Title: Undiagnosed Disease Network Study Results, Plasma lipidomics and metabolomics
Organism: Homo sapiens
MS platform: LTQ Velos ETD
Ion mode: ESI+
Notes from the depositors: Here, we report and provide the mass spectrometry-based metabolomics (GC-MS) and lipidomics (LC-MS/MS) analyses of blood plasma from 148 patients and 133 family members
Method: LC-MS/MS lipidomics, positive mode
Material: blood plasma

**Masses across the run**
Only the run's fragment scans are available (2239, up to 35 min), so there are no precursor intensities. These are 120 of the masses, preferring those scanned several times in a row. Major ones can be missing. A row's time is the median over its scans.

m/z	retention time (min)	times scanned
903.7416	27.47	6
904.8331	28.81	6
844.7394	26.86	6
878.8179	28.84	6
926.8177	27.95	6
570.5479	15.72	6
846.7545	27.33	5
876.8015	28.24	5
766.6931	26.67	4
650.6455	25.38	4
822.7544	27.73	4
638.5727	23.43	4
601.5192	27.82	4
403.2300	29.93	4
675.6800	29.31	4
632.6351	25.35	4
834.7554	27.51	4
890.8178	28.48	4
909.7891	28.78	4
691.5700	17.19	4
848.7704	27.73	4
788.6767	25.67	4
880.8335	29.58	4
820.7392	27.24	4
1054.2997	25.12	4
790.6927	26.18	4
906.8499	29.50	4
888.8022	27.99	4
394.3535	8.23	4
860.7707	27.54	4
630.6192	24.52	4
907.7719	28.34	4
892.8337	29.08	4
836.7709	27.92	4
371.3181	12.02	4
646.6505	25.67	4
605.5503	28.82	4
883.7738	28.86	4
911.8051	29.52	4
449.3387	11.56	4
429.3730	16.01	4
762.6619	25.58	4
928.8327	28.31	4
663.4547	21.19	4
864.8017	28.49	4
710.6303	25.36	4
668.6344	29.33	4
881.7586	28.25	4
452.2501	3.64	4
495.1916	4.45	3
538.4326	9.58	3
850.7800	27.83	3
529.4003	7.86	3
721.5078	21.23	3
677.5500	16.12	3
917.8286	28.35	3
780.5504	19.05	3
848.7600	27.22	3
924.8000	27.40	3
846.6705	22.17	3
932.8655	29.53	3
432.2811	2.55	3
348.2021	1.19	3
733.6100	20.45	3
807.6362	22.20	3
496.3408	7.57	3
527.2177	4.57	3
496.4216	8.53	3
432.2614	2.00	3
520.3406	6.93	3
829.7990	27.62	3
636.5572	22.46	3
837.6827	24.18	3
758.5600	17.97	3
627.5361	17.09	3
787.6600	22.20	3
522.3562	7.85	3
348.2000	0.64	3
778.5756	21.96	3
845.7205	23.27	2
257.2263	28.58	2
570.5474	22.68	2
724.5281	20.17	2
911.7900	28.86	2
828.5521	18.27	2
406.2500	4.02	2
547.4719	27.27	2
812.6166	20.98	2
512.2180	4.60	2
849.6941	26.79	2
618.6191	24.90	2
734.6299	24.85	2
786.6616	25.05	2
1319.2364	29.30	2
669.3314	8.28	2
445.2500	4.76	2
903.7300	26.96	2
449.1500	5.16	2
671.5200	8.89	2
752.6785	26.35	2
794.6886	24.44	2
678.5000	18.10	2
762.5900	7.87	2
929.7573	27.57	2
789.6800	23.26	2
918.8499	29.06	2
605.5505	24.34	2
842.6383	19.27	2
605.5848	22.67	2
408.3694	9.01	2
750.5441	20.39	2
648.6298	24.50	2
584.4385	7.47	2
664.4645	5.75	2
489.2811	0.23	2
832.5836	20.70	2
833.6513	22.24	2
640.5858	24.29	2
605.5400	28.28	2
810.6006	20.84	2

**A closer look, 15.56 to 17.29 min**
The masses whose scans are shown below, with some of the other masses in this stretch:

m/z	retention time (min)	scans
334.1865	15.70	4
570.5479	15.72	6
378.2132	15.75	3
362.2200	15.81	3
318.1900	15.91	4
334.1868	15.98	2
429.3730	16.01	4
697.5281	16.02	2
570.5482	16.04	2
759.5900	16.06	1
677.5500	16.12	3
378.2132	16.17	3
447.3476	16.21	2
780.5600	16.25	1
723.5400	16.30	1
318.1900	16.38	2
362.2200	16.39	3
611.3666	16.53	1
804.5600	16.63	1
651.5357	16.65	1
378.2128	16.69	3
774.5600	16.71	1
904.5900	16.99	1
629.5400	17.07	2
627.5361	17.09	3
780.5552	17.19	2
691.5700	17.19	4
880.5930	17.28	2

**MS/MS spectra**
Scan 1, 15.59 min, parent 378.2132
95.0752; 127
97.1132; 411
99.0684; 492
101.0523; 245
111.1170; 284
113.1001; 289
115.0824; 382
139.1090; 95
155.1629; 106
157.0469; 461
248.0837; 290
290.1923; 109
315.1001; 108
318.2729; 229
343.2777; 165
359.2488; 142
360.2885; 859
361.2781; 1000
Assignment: Low-mass fragments fit 111.1170 C8H15+.

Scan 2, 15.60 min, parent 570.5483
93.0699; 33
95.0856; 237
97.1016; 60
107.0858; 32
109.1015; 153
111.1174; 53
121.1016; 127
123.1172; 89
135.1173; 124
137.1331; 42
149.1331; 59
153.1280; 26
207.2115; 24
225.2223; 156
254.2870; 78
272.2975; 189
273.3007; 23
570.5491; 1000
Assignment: Low-mass fragments fit 135.1173 C10H15+, 123.1172 C9H15+, 121.1016 C9H13+, 109.1015 C8H13+, 95.0856 C7H11+.

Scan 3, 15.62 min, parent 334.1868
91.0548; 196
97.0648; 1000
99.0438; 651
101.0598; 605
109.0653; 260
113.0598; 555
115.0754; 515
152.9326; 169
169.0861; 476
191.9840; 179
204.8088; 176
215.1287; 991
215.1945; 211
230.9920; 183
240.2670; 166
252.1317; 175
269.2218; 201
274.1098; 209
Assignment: Best ion formula, uncertain: C15H28NO7+. This scan alone may not settle the call.

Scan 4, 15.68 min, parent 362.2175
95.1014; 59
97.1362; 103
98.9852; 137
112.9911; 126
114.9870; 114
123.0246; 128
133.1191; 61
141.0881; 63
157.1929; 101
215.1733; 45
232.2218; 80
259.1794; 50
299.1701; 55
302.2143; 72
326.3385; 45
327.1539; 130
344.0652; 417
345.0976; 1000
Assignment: Ion formula C17H32NO7+; adduct and structure open. This scan alone may not settle the call.

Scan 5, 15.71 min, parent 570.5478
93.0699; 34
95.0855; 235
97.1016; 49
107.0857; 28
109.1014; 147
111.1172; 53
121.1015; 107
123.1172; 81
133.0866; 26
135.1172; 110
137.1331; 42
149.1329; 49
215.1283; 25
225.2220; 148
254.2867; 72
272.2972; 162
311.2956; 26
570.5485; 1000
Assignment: Low-mass fragments fit 135.1172 C10H15+, 123.1172 C9H15+, 121.1015 C9H13+, 109.1014 C8H13+, 95.0855 C7H11+.

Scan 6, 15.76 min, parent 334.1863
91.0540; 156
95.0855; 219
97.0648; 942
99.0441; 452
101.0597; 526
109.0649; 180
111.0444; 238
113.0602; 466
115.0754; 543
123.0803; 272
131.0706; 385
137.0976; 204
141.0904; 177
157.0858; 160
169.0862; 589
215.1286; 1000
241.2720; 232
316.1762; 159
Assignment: Neutral losses: H2O to 316.1762. Best ion formula, uncertain: C15H28NO7+. This spectrum alone may not be enough to confirm it.

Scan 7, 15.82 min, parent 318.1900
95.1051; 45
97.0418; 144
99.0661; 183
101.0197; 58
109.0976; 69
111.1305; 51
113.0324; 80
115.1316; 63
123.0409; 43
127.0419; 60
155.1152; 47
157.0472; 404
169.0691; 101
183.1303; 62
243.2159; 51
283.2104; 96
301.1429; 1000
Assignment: Ion formula C15H28NO6+; adduct and structure open. This scan alone may not settle the call. Some main peaks are unassigned, so the spectrum may be mixed.

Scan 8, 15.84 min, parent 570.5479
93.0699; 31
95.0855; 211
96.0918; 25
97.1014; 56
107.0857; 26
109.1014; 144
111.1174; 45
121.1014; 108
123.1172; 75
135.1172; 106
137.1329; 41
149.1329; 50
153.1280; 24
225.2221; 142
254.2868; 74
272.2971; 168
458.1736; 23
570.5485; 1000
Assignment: Low-mass fragments fit 135.1172 C10H15+, 123.1172 C9H15+, 121.1014 C9H13+, 109.1014 C8H13+, 95.0855 C7H11+.

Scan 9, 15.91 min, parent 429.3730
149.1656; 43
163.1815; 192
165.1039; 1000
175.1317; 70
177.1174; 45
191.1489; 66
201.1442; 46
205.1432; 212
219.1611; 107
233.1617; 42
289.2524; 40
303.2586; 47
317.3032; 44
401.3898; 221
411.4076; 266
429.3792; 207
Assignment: Ion formula C29H49O2+; adduct and structure open. This scan alone may not settle the call. Some main peaks are unassigned, so the spectrum may be mixed.

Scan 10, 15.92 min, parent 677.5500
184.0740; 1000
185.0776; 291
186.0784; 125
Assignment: Reads as inorganic or metal-containing ion. This scan alone may not settle the call.

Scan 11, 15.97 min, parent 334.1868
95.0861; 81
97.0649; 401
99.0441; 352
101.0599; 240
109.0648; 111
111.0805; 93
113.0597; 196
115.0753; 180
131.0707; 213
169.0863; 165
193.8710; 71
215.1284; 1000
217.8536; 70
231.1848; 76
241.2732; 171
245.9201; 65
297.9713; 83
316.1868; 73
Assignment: Best ion formula, uncertain: C15H28NO7+. This spectrum alone may not be enough to confirm it.

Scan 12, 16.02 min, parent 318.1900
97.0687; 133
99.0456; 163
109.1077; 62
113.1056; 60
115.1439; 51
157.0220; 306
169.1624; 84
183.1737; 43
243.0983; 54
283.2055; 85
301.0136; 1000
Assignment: Ion formula C15H28NO6+; adduct and structure open. This scan alone may not settle the call. Some main peaks are unassigned, so the spectrum may be mixed.

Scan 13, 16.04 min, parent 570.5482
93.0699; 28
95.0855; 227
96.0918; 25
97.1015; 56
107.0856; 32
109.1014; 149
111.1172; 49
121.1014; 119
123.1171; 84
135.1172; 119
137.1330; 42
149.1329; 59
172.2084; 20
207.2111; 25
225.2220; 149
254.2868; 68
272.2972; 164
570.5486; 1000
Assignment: Low-mass fragments fit 135.1172 C10H15+, 123.1171 C9H15+, 121.1014 C9H13+, 109.1014 C8H13+, 95.0855 C7H11+.

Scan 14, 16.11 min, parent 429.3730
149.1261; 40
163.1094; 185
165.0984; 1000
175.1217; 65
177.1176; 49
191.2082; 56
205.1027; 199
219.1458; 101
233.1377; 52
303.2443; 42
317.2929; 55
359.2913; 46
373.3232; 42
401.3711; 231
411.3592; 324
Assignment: Best ion formula, uncertain: C29H49O2+. Some main peaks are unassigned, so the spectrum may be mixed.

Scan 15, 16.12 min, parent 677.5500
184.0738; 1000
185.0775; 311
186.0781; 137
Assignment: Reads as inorganic or metal-containing ion. This scan alone may not settle the call.

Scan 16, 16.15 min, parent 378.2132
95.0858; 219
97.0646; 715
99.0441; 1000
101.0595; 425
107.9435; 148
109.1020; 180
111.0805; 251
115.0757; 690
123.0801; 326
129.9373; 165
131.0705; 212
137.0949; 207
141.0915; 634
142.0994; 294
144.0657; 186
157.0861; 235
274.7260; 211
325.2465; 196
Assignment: Ranked ion formulas (unconfirmed): C17H32NO8+, score 0.70. If right, neutral C17H28O8, [M+NH4]+. Under C17H32NO8+: peaks explained: 115.0757 C6H11O2+, 99.0441 C5H7O2+, 97.0646 C6H9O+.

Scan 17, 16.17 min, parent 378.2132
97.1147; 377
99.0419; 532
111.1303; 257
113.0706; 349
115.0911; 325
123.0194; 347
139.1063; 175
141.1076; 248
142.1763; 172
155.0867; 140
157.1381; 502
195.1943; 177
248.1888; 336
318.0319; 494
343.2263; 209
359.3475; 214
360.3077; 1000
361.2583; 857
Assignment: Low-mass fragments fit 123.0194 C5H3N2O2+, 113.0706 C5H9N2O+.

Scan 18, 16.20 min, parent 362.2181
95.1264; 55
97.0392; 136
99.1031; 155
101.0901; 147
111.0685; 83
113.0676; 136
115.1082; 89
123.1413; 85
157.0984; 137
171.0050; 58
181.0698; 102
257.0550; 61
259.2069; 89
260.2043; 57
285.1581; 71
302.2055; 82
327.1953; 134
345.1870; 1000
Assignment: Ion formula C17H32NO7+; adduct and structure open. This scan alone may not settle the call.

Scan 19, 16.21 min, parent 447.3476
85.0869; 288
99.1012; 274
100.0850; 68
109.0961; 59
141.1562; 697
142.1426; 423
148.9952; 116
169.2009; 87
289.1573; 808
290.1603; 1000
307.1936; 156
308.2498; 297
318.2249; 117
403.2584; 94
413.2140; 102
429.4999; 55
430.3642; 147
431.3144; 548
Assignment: Best ion formula, uncertain: C28H47O4+. Some main peaks are unassigned, so the spectrum may be mixed.

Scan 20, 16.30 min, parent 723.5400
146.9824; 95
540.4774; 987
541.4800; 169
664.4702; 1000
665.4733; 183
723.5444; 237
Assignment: Assigned product ions: 664.4702 C36H68NNaO6P+, 146.9824 C2H5NaO4P+. Tentatively the lipid SM 34:2;O2 (C39H77N2O6P, [M+Na]+).

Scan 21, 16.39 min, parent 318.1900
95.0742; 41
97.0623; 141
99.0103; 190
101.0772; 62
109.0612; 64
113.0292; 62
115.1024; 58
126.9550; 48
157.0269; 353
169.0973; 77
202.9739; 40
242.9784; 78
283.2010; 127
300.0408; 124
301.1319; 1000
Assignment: Ion formula C15H28NO6+; adduct and structure open. This scan alone may not settle the call. Some main peaks are unassigned, so the spectrum may be mixed.

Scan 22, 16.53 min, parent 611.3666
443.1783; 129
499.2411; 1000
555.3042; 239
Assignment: Neutral losses: C4H8 to 555.3042. Best ion formula, uncertain: C40H52O3P+.
Chance of each structure for C40H51O3P [M+H]+: CC(C)(C)c1ccc(OP(Oc2ccc(-c3ccccc3)cc2)Oc2ccc(C(C)(C)C)cc2C(C)(C)C)c(C(C)(C)C)c1 (in silico) 10%; something else 90%

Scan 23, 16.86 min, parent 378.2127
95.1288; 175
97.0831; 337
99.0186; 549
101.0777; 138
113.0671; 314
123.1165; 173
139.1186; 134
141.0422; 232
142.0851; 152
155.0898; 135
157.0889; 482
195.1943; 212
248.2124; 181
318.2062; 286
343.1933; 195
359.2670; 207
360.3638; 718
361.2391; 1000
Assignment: Low-mass fragments fit 123.1165 C9H15+, 99.0186 C3H3N2O2+.

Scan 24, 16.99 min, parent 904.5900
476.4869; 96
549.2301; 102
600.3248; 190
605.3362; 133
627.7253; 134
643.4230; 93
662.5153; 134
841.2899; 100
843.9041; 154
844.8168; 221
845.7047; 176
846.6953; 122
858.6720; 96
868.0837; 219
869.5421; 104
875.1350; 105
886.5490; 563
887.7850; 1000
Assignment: Best ion formula, uncertain: C47H87NO13P+. This scan alone may not settle the call.

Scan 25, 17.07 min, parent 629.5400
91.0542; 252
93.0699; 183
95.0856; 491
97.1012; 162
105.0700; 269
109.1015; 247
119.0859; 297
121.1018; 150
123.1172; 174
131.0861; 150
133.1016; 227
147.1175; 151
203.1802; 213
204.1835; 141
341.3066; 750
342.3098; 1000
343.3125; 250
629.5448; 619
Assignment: Low-mass fragments fit 119.0859 C9H11+, 109.1015 C8H13+, 105.0700 C8H9+, 95.0856 C7H11+, 91.0542 C7H7+. Possible markers: 91.0542 (benzyl or tropylium).

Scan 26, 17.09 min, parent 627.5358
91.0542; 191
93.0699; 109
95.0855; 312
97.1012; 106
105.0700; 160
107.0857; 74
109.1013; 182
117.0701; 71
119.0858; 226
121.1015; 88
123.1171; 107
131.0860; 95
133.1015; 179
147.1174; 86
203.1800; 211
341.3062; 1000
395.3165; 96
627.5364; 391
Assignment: Assigned product ions: 341.3062 C21H41O3+, 95.0855 C7H11+. Best ion formula, uncertain: C41H71O4+.

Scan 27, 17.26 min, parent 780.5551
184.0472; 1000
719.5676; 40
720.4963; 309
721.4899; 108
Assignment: Ion formula C44H79NO8P+; adduct and structure open. This scan alone may not settle the call. Some main peaks are unassigned, so the spectrum may be mixed.

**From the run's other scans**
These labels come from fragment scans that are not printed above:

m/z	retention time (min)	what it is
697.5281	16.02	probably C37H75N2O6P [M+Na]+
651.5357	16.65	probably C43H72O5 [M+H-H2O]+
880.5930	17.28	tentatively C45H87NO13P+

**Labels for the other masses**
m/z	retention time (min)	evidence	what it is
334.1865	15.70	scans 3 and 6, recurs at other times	tentatively C15H28NO7+ (perhaps background, or a peak's tail)
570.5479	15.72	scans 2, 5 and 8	no label
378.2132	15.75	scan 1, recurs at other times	no label (perhaps background, or a peak's tail)
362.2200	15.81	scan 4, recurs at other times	probably C17H32NO7+ (perhaps background, or a peak's tail)
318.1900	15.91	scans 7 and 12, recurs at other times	probably C15H28NO6+ (the spectrum may be mixed) (perhaps background, or a peak's tail)
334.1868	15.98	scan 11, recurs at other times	tentatively C15H28NO7+ (perhaps background, or a peak's tail)
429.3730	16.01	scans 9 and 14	probably C29H49O2+ (the spectrum may be mixed)
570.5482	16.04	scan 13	no label
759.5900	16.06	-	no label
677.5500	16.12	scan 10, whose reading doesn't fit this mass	no label
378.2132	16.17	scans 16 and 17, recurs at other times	no label (perhaps background, or a peak's tail)
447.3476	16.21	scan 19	tentatively C28H47O4+ (the spectrum may be mixed)
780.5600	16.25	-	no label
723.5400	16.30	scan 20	tentatively SM 34:2;O2, C39H77N2O6P [M+Na]+
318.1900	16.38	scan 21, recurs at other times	probably C15H28NO6+ (the spectrum may be mixed) (perhaps background, or a peak's tail)
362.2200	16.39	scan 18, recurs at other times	probably C17H32NO7+ (perhaps background, or a peak's tail)
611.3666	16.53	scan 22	tentatively C40H52O3P+
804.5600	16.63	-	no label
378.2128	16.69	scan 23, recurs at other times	no label (perhaps background, or a peak's tail)
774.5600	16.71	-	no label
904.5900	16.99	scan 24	tentatively C47H87NO13P+
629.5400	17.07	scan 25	no label
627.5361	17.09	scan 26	tentatively C41H71O4+
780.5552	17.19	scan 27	probably C44H79NO8P+ (the spectrum may be mixed)
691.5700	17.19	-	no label